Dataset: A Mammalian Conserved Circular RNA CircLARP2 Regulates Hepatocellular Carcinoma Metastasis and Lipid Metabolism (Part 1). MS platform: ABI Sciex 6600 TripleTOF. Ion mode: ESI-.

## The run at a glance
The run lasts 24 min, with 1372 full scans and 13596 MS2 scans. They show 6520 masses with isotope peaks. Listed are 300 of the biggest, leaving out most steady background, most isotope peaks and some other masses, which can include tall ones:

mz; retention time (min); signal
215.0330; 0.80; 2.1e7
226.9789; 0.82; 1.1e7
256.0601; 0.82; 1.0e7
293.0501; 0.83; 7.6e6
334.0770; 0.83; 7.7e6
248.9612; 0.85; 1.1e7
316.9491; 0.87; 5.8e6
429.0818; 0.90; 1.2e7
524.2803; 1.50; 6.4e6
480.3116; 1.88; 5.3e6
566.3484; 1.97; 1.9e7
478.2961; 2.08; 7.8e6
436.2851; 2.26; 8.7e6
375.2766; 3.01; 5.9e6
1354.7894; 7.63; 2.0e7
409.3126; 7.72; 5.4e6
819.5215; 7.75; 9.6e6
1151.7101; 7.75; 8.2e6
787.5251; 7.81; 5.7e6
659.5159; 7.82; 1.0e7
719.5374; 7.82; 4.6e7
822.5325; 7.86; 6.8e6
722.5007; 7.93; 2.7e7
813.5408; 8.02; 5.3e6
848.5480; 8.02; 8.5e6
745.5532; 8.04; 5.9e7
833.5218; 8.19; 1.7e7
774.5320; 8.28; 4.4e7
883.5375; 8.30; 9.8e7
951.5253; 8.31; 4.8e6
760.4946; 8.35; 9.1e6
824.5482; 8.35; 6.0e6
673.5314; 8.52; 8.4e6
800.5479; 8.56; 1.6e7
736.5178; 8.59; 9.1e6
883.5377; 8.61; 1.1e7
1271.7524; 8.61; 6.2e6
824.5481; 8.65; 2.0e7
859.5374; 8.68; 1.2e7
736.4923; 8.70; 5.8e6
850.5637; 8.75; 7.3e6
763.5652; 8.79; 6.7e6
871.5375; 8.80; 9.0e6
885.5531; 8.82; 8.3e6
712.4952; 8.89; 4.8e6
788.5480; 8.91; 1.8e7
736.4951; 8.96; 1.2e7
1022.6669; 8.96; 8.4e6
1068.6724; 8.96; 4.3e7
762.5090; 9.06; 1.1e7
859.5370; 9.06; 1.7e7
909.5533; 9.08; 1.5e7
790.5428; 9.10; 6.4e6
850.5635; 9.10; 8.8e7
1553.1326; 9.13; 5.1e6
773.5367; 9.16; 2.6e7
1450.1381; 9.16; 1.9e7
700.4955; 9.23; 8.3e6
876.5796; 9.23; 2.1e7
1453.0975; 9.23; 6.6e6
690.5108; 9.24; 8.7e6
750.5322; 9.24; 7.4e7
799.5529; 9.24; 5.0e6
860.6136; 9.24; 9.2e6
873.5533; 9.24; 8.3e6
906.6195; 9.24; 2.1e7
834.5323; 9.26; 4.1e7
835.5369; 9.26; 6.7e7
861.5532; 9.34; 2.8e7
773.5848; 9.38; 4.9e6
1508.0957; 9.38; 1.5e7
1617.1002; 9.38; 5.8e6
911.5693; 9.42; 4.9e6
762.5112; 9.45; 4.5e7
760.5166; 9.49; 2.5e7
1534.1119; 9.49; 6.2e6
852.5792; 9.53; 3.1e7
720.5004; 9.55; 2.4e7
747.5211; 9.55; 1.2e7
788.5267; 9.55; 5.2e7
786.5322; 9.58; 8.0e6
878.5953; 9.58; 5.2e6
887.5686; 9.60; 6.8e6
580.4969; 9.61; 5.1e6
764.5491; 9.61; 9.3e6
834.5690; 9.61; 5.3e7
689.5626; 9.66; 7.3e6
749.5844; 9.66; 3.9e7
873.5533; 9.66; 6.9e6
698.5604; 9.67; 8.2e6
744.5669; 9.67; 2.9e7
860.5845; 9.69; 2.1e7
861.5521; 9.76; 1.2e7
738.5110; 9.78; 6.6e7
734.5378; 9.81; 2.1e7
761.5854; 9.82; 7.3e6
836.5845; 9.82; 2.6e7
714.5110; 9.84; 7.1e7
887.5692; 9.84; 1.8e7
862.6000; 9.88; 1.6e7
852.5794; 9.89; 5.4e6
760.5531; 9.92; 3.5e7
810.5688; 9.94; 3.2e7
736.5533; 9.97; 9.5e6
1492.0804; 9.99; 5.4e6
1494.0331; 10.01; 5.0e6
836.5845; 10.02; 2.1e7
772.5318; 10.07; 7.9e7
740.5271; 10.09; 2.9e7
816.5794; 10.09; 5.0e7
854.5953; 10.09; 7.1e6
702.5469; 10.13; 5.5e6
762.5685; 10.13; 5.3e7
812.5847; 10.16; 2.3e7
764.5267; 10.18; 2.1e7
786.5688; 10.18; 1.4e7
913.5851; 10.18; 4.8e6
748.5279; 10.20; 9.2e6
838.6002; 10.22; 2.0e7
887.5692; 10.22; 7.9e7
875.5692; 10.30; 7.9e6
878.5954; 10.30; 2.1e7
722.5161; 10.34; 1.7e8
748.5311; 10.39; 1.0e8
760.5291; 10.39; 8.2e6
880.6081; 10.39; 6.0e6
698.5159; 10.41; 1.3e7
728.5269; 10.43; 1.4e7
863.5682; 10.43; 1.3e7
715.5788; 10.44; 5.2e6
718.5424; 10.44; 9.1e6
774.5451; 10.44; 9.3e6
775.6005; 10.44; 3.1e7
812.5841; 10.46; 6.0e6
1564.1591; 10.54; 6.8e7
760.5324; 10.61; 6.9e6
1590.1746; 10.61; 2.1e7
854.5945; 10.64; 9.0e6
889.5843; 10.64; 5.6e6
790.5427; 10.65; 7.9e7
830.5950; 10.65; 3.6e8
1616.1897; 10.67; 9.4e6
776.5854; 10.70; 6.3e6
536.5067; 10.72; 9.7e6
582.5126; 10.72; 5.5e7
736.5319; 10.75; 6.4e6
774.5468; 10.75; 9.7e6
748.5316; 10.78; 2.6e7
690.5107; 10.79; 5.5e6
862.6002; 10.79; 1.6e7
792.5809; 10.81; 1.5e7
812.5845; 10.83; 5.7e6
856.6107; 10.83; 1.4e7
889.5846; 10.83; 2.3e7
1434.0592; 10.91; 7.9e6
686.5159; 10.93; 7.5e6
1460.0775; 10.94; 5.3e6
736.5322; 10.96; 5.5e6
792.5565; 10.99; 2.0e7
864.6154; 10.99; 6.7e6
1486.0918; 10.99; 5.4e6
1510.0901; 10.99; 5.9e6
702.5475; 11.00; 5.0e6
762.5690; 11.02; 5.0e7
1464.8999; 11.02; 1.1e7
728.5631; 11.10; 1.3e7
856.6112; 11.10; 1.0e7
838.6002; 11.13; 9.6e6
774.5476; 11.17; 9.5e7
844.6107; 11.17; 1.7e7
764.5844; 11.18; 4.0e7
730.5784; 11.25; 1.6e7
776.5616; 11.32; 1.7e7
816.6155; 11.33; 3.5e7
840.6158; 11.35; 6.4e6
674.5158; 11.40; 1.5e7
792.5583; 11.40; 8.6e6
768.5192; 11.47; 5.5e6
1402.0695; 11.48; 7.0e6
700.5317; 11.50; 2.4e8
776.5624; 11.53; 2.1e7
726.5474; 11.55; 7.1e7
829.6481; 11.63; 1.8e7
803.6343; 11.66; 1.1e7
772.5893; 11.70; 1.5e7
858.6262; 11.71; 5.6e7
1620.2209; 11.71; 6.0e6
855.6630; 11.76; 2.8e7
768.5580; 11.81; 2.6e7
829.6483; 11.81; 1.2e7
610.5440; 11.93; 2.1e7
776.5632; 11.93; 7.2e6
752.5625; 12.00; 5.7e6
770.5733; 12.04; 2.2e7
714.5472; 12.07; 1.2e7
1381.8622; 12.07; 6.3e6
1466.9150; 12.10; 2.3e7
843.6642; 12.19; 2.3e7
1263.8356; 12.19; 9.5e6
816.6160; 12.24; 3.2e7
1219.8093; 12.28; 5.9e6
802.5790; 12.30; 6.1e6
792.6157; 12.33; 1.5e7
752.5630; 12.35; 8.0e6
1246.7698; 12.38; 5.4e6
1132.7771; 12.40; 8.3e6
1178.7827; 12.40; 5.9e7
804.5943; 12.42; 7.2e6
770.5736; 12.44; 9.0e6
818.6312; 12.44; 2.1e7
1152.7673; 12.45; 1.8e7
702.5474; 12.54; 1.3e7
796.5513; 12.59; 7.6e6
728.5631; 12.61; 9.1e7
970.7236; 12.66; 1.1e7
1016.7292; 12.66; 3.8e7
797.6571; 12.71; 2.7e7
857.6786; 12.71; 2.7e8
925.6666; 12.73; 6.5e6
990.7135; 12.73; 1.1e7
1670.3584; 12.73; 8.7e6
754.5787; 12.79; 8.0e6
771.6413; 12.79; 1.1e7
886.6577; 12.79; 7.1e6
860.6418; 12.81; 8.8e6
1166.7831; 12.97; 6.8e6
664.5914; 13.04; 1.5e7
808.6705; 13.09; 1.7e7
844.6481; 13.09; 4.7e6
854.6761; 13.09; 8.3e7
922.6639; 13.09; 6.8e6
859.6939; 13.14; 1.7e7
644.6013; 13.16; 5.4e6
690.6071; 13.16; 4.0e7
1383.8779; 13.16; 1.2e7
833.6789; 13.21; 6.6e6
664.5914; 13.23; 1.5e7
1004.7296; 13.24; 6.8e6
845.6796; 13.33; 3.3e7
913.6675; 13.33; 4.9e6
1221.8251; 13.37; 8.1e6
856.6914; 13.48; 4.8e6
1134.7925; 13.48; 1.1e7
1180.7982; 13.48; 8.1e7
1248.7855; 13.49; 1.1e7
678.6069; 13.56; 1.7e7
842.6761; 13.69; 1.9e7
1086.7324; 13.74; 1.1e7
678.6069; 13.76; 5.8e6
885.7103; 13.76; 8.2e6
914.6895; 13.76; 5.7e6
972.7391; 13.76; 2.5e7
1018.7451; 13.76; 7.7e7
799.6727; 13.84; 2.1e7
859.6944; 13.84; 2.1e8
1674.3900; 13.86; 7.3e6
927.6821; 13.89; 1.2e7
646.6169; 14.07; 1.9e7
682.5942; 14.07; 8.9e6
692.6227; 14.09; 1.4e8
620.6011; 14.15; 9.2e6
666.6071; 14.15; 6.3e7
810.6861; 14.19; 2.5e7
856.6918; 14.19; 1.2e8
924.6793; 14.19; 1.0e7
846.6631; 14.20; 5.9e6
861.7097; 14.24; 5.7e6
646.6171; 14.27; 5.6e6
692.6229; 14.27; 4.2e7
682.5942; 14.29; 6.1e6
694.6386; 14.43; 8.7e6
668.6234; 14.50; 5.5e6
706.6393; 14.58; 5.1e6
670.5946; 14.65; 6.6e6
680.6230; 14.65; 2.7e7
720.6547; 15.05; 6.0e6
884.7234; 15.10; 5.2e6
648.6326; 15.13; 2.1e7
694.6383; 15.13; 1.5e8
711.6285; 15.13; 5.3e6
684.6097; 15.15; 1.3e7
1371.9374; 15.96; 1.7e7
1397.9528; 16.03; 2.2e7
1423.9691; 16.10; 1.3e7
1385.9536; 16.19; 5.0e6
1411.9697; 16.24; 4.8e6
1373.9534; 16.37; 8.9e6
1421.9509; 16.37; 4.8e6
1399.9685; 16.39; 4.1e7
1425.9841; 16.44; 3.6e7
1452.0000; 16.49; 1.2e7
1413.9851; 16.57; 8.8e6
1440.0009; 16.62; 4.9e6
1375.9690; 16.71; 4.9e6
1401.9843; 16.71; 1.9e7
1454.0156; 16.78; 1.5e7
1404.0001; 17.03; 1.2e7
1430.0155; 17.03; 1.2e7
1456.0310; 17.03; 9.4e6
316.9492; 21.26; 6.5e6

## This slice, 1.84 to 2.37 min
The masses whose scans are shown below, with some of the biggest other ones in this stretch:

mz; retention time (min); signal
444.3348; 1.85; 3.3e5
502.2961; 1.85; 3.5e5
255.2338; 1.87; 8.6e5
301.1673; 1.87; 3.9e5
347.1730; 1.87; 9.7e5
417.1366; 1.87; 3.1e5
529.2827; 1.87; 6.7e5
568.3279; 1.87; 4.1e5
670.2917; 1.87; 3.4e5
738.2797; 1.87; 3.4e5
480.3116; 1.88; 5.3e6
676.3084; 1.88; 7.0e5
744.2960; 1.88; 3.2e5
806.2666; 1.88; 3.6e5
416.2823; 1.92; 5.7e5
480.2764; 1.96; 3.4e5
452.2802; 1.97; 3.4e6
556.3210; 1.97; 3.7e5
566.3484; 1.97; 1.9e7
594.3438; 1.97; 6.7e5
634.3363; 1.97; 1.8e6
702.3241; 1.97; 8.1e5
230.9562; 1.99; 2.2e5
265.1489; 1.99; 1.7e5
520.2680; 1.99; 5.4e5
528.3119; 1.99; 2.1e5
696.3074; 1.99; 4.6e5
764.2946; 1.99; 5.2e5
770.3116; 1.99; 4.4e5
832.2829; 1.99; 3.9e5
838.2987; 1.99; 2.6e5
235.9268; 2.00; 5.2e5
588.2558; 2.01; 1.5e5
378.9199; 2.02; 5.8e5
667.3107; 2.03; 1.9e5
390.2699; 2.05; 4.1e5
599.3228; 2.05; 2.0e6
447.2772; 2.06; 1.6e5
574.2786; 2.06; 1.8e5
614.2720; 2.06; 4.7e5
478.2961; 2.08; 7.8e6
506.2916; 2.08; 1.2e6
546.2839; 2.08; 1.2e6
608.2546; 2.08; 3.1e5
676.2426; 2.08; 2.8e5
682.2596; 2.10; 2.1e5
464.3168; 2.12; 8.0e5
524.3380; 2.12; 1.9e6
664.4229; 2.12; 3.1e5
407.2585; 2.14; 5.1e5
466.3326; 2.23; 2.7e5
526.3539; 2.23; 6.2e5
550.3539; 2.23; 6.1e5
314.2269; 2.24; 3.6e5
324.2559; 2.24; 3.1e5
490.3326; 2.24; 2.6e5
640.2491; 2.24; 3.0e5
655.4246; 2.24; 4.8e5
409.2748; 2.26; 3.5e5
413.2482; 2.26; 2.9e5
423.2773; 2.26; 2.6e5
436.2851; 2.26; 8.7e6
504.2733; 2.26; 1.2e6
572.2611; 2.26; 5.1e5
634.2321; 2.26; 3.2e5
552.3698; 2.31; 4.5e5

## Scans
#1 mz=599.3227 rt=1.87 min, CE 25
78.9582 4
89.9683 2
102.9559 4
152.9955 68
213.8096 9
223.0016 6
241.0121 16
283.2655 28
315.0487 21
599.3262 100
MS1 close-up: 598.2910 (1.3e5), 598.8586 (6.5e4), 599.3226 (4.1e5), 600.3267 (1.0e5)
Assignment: lysophosphatidylinositol; LPI 18:0; C27H53O12P; [M-H]-. Branching and the place of the chain on the backbone are not determined.
Peak formulas, by exact mass: 152.9955 C3H6O5P-; 223.0016 C6H8O7P-; 241.0121 C6H10O8P-; 283.2655 C18H35O2-; 315.0487 C9H16O10P-; 599.3262 precursor

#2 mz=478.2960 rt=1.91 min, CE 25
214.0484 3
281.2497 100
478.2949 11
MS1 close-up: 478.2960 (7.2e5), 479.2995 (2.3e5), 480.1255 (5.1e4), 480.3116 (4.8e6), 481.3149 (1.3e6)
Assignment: Probably LPE 18:1, C23H46NO7P, as [M-H]-. Confidence 0.81.
Peak formulas, by exact mass: 281.2497 C18H33O2- (C5H12NO5P lost); 478.2949 precursor

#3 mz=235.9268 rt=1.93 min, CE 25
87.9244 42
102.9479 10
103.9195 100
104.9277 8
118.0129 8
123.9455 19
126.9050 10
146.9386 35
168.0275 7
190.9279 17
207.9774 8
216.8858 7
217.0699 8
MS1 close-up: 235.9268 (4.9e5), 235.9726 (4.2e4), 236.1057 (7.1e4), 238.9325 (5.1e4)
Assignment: Reads as inorganic or metal-containing ion. Confidence 0.80.

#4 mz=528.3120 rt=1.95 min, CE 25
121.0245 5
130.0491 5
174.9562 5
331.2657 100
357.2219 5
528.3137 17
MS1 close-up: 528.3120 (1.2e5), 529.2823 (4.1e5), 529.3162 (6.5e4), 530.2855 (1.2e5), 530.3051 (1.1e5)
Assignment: Probably LPE 22:4, C27H48NO7P, as [M-H]-. Confidence 0.81.
Peak formulas, by exact mass: 331.2657 C22H35O2- (C5H12NO5P lost); 357.2219 C19H34O4P- (C8H13NO3 lost); 528.3137 precursor

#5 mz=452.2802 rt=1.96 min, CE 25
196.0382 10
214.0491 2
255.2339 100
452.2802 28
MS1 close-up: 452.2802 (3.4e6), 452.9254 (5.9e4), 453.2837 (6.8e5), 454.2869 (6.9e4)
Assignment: Probably LPE 16:0, C21H44NO7P, as [M-H]-. Confidence 0.78.
Peak formulas, by exact mass: 196.0382 C5H11NO5P-; 255.2339 C16H31O2- (C5H12NO5P lost); 452.2802 precursor

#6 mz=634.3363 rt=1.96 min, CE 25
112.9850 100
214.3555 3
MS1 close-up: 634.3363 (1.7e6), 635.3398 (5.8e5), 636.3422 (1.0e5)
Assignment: Composition C28H54NNaO11P-; not identified further. This ion alone may not settle the call.

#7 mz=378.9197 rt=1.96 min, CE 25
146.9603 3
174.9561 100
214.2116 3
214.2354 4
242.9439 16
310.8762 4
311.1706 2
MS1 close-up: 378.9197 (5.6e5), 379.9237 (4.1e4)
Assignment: Reads as inorganic or metal-containing ion. Confidence 0.80.

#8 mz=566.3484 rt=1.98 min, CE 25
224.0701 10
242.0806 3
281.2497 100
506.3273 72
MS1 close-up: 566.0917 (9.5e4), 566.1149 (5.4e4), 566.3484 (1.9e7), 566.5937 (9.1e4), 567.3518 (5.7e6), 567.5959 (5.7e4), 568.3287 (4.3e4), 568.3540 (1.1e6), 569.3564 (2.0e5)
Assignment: Likely formula C26H52NO7P ([M+HCOO]-, ion C27H53NO9P-). Confidence 0.99.
Peak formulas, by exact mass: 224.0701 C7H15NO5P-; 281.2497 C18H33O2-; 506.3273 C25H49NO7P- (C2H4O2 lost)

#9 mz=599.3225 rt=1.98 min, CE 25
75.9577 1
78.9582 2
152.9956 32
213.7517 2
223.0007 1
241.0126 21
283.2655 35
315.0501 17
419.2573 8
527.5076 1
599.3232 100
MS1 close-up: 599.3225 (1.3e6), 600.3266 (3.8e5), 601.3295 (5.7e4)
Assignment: Fragments are those of a lysophosphatidylinositol. Mass fits LPI 18:0, C27H53O12P, as [M-H]-.
Peak formulas, by exact mass: 152.9956 C3H6O5P-; 241.0126 C6H10O8P-; 283.2655 C18H35O2-; 315.0501 C9H16O10P-; 419.2573 C21H40O6P- (C6H12O6 lost); 599.3232 precursor

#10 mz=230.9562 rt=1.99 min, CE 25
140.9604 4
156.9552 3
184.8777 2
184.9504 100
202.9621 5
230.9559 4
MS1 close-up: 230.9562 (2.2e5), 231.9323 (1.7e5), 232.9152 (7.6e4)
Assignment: Reads as inorganic or metal-containing ion. Confidence 0.80.

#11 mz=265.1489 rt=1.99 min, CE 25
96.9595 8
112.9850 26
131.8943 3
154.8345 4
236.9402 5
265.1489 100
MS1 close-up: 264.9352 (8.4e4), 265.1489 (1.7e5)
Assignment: Ion formula probably C12H25O4S-.

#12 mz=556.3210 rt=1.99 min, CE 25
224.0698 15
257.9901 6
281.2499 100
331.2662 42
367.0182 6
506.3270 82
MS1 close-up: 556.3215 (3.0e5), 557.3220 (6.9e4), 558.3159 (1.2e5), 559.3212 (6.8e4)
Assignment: Appears at about the same time as scan 8, and together they fit one molecule, C26H52NO7P, as [M+HCOO]- there and [M+Cl]- here. Tentatively the lipid LPC 18:1 (C26H52NO7P, [M+Cl]-). Confidence 0.59.
Peak formulas, by exact mass: 281.2499 C18H33O2-

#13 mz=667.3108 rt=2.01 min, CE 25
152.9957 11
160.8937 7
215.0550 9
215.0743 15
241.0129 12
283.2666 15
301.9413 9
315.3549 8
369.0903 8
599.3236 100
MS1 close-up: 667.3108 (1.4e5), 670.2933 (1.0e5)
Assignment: Appears at about the same time as scan 1, and together they fit one molecule, C27H53O12P, as [M-H]- there and [M-H+HCOONa]- here. Probably LPI 18:0, C27H53O12P, as [M-H+HCOONa]-. This ion alone may not settle the call. Confidence 0.74.
Peak formulas, by exact mass: 215.0550 C7H12NaO6-; 599.3236 C27H52O12P- (CHNaO2 lost)

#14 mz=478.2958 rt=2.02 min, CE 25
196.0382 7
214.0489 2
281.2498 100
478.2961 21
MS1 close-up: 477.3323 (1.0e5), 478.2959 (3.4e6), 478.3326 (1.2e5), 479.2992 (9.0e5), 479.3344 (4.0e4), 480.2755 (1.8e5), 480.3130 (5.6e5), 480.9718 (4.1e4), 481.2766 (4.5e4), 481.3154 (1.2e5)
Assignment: Tentatively the lipid LPE 18:1 (C23H46NO7P, [M-H]-). Confidence 0.56.
Peak formulas, by exact mass: 196.0382 C5H11NO5P-; 281.2498 C18H33O2- (C5H12NO5P lost); 478.2961 precursor

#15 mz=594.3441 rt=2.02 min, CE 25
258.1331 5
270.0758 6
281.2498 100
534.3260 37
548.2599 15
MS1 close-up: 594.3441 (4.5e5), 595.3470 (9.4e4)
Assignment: Likely formula C27H52NO8P ([M+HCOO]-, ion C28H53NO10P-). Confidence 0.78. Class: Glycerophospholipids.
Structure candidates for C27H53NO8P [M+HCOO]-, most likely first: CCCCCCCCC=CCCCCCCCC(=O)OCC(COP(=O)(O)OCC[N+](C)(C)C)OC=O: 12%; CCCCCCCCC=CCCCCCCCC(=O)OC(COC=O)COP(=O)(O)OCC[N+](C)(C)C: 9%; none of these: 79%
Peak formulas, by exact mass: 270.0758 C8H17NO7P-; 281.2498 C18H33O2-

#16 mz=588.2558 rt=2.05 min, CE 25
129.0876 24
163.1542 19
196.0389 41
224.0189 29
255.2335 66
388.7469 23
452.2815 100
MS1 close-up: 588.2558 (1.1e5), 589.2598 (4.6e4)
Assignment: Tentative formulas, best first: C33H38N3O5S-, score 0.17.

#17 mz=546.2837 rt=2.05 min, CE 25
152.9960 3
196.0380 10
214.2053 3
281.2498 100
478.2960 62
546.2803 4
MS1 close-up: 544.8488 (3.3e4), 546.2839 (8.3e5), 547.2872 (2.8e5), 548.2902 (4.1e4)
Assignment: Appears at about the same time as scan 2, and together they fit one molecule, C23H46NO7P, as [M-H]- there and [M-H+HCOONa]- here. Probably LPE 18:1, C23H46NO7P, as [M-H+HCOONa]-. This ion alone may not settle the call. Confidence 0.77.
Peak formulas, by exact mass: 281.2498 C18H33O2-; 478.2960 C23H45NO7P- (CHNaO2 lost); 546.2803 precursor

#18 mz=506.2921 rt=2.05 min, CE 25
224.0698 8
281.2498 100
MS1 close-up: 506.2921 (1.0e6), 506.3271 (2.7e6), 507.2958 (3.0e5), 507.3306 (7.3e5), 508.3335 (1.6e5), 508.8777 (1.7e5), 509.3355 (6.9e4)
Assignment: Ion formula probably C24H45NO8P-. Confidence 0.74. The spectrum may be mixed.
Peak formulas, by exact mass: 224.0698 C7H15NO5P-; 281.2498 C18H33O2-

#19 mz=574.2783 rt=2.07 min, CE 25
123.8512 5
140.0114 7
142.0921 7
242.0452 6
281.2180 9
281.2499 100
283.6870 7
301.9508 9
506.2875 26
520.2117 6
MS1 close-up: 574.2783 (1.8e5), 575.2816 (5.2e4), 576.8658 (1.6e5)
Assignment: Ion formula probably C25H46NNaO10P-. This ion alone may not settle the call. Confidence 0.52.
Peak formulas, by exact mass: 281.2499 C18H33O2-

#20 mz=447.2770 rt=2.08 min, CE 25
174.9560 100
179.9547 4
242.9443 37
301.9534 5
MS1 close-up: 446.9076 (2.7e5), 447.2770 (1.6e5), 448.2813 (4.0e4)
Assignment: Ion formula probably C26H39O6-. Much of the strong signal is not assigned to this ion. The spectrum may be mixed.

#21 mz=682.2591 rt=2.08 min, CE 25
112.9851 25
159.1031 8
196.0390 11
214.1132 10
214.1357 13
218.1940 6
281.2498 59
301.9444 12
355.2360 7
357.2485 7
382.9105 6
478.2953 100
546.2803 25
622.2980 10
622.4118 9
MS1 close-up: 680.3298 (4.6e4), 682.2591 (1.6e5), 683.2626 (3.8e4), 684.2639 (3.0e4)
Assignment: The ion is best explained as C30H39ClF2N7O7-.
Peak formulas, by exact mass: 159.1031 C8H15O3-; 214.1357 C13H16N3-; 218.1940 C12H25FNO-; 281.2498 C18H33O2-; 355.2360 C17H31N4O4-

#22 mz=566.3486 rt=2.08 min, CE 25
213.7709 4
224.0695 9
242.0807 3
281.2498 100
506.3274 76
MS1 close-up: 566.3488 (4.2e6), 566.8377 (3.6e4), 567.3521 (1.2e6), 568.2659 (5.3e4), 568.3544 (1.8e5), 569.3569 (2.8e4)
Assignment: Elutes with scan 12, and the two masses fit one molecule, C26H52NO7P, as [M+Cl]- there and [M+HCOO]- here. lysophosphatidylcholine; LPC 18:1; C26H52NO7P; [M+HCOO]-.
Peak formulas, by exact mass: 224.0695 C7H15NO5P-; 281.2498 C18H33O2-; 506.3274 C25H49NO7P- (C2H4O2 lost)

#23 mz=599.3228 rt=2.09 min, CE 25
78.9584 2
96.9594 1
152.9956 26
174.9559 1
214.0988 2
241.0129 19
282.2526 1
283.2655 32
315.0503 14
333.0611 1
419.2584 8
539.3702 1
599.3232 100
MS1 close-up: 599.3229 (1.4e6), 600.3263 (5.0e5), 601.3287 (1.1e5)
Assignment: [M-H]- of LPI 18:0, C27H53O12P (rule-based lipid annotation).
Peak formulas, by exact mass: 78.9584 O3P-; 152.9956 C3H6O5P-; 241.0129 C6H10O8P-; 283.2655 C18H35O2-; 315.0503 C9H16O10P-; 419.2584 C21H40O6P- (C6H12O6 lost); 599.3232 precursor

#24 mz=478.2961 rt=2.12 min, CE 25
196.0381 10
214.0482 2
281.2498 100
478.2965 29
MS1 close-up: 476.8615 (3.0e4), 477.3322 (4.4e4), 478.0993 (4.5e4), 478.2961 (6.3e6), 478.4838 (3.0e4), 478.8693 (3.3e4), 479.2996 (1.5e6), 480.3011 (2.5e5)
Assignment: lysophosphatidylethanolamine; LPE 18:1; C23H46NO7P; [M-H]-.
Peak formulas, by exact mass: 196.0381 C5H11NO5P-; 281.2498 C18H33O2- (C5H12NO5P lost); 478.2965 precursor

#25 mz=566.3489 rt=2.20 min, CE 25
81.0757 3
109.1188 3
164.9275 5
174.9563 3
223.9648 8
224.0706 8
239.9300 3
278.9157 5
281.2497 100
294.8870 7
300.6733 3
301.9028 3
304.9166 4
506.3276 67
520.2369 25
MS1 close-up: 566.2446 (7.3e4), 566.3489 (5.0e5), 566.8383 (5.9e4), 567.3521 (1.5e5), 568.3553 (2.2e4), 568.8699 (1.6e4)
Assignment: This mass peaks at the same time as that of scan 12, and together they fit one molecule, C26H52NO7P, as [M+Cl]- there and [M+HCOO]- here. lysophosphatidylcholine; LPC 18:1; C26H52NO7P; [M+HCOO]-.
Peak formulas, by exact mass: 224.0706 C7H15NO5P-; 281.2497 C18H33O2-; 506.3276 C25H49NO7P- (C2H4O2 lost)

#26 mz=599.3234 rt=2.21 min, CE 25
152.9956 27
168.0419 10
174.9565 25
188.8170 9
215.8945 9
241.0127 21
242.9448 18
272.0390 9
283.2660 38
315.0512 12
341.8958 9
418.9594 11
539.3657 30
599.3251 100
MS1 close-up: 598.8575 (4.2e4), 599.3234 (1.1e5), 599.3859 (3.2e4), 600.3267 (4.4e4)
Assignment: [M-H]- of LPI 18:0, C27H53O12P (rule-based lipid annotation).
Peak formulas, by exact mass: 152.9956 C3H6O5P-; 241.0127 C6H10O8P-; 283.2660 C18H35O2-; 599.3251 precursor

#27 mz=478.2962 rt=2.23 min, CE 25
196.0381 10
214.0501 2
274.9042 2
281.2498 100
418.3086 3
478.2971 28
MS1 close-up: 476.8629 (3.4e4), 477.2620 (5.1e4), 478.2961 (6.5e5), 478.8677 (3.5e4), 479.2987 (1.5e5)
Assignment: lysophosphatidylethanolamine; LPE 18:1; C23H46NO7P; [M-H]-.
Peak formulas, by exact mass: 196.0381 C5H11NO5P-; 281.2498 C18H33O2- (C5H12NO5P lost); 478.2971 precursor

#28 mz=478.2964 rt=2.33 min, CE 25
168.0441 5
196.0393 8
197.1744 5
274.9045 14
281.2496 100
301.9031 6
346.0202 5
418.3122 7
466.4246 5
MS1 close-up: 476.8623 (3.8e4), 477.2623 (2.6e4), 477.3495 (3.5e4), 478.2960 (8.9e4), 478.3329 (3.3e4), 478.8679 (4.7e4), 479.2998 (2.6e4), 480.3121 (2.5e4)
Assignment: LPE 18:1, C23H46NO7P, [M-H]-; lysophosphatidylethanolamine by its class-specific fragments.
Peak formulas, by exact mass: 168.0441 C4H11NO4P-; 196.0393 C5H11NO5P-; 281.2496 C18H33O2- (C5H12NO5P lost)

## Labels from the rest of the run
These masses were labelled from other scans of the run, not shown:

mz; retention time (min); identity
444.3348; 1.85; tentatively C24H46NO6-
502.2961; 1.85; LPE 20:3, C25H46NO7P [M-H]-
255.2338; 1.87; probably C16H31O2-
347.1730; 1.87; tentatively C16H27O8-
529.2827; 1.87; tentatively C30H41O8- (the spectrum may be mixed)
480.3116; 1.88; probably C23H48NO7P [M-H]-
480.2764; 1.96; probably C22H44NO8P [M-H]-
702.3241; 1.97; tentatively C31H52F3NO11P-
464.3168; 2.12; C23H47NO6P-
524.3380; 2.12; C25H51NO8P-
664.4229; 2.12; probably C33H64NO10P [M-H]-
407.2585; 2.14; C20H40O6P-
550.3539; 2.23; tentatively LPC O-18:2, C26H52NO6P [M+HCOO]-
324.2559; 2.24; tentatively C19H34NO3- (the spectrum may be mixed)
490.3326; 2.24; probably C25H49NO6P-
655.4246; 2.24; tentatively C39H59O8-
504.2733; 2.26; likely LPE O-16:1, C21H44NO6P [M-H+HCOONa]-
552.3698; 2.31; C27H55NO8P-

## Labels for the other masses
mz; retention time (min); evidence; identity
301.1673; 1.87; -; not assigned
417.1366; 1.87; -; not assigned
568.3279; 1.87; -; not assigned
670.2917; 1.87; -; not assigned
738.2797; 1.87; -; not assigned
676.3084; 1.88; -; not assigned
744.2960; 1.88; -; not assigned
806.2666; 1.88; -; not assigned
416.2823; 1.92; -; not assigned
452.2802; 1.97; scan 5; likely LPE 16:0, C21H44NO7P [M-H]-
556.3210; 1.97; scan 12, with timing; probably [M+Cl]- of the molecule that gives 566.3484 (LPC 18:1)
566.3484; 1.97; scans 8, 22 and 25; LPC 18:1, C26H52NO7P [M+HCOO]-
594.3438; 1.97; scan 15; probably C27H52NO8P [M+HCOO]-
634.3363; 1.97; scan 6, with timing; probably [M+HCOO+HCOONa]- of the molecule that gives 566.3484 (LPC 18:1)
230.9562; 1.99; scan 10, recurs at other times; probably an inorganic or metal-containing ion (perhaps background, or a peak's tail)
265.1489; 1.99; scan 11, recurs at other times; tentatively C12H25O4S- (perhaps background, or a peak's tail)
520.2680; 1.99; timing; probably [M-H+HCOONa]- of the molecule that gives 452.2802 (likely LPE 16:0)
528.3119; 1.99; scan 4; likely LPE 22:4, C27H48NO7P [M-H]-
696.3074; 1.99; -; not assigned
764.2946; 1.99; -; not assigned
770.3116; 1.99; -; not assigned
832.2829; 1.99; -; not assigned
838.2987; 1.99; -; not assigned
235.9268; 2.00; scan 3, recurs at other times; probably an inorganic or metal-containing ion (perhaps background, or a peak's tail)
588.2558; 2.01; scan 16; not assigned
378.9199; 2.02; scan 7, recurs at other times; probably an inorganic or metal-containing ion (perhaps background, or a peak's tail)
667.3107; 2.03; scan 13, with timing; probably [M-H+HCOONa]- of the molecule that gives 599.3228 (LPI 18:0)
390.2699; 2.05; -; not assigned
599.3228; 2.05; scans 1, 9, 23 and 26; LPI 18:0, C27H53O12P [M-H]-
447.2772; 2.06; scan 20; tentatively C26H39O6- (the spectrum may be mixed)
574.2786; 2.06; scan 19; tentatively C25H46NNaO10P-
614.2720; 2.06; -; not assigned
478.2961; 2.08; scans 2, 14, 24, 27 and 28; likely LPE 18:1, C23H46NO7P [M-H]-
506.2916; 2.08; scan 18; tentatively C24H45NO8P- (the spectrum may be mixed)
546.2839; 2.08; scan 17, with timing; probably [M-H+HCOONa]- of the molecule that gives 478.2961 (likely LPE 18:1)
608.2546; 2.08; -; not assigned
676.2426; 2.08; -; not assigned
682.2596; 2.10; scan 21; C30H39ClF2N7O7-
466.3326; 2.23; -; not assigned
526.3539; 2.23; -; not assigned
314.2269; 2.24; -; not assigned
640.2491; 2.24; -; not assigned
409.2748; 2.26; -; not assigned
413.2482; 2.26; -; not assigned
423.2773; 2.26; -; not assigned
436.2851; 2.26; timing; probably [M-H]- of the molecule that gives 504.2733 (likely LPE O-16:1)
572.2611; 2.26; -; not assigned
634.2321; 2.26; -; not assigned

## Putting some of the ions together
- At 1.97 min, 3 masses probably come from one molecule, LPC 18:1 (C26H52NO7P): 566.3484 [M+HCOO]-, 556.3210 [M+Cl]- and 634.3363 [M+HCOO+HCOONa]-.
- At 1.97 min, 2 masses probably come from one molecule, likely LPE 16:0 (C21H44NO7P): 452.2802 [M-H]- and 520.2680 [M-H+HCOONa]-.
- At 2.05 min, 2 masses probably come from one molecule, LPI 18:0 (C27H53O12P): 599.3228 [M-H]- and 667.3107 [M-H+HCOONa]-.
- At 2.08 min, 2 masses probably come from one molecule, likely LPE 18:1 (C23H46NO7P): 478.2961 [M-H]- and 546.2839 [M-H+HCOONa]-.
- At 2.26 min, 2 masses probably come from one molecule, likely LPE O-16:1 (C21H44NO6P): 504.2733 [M-H+HCOONa]- and 436.2851 [M-H]-.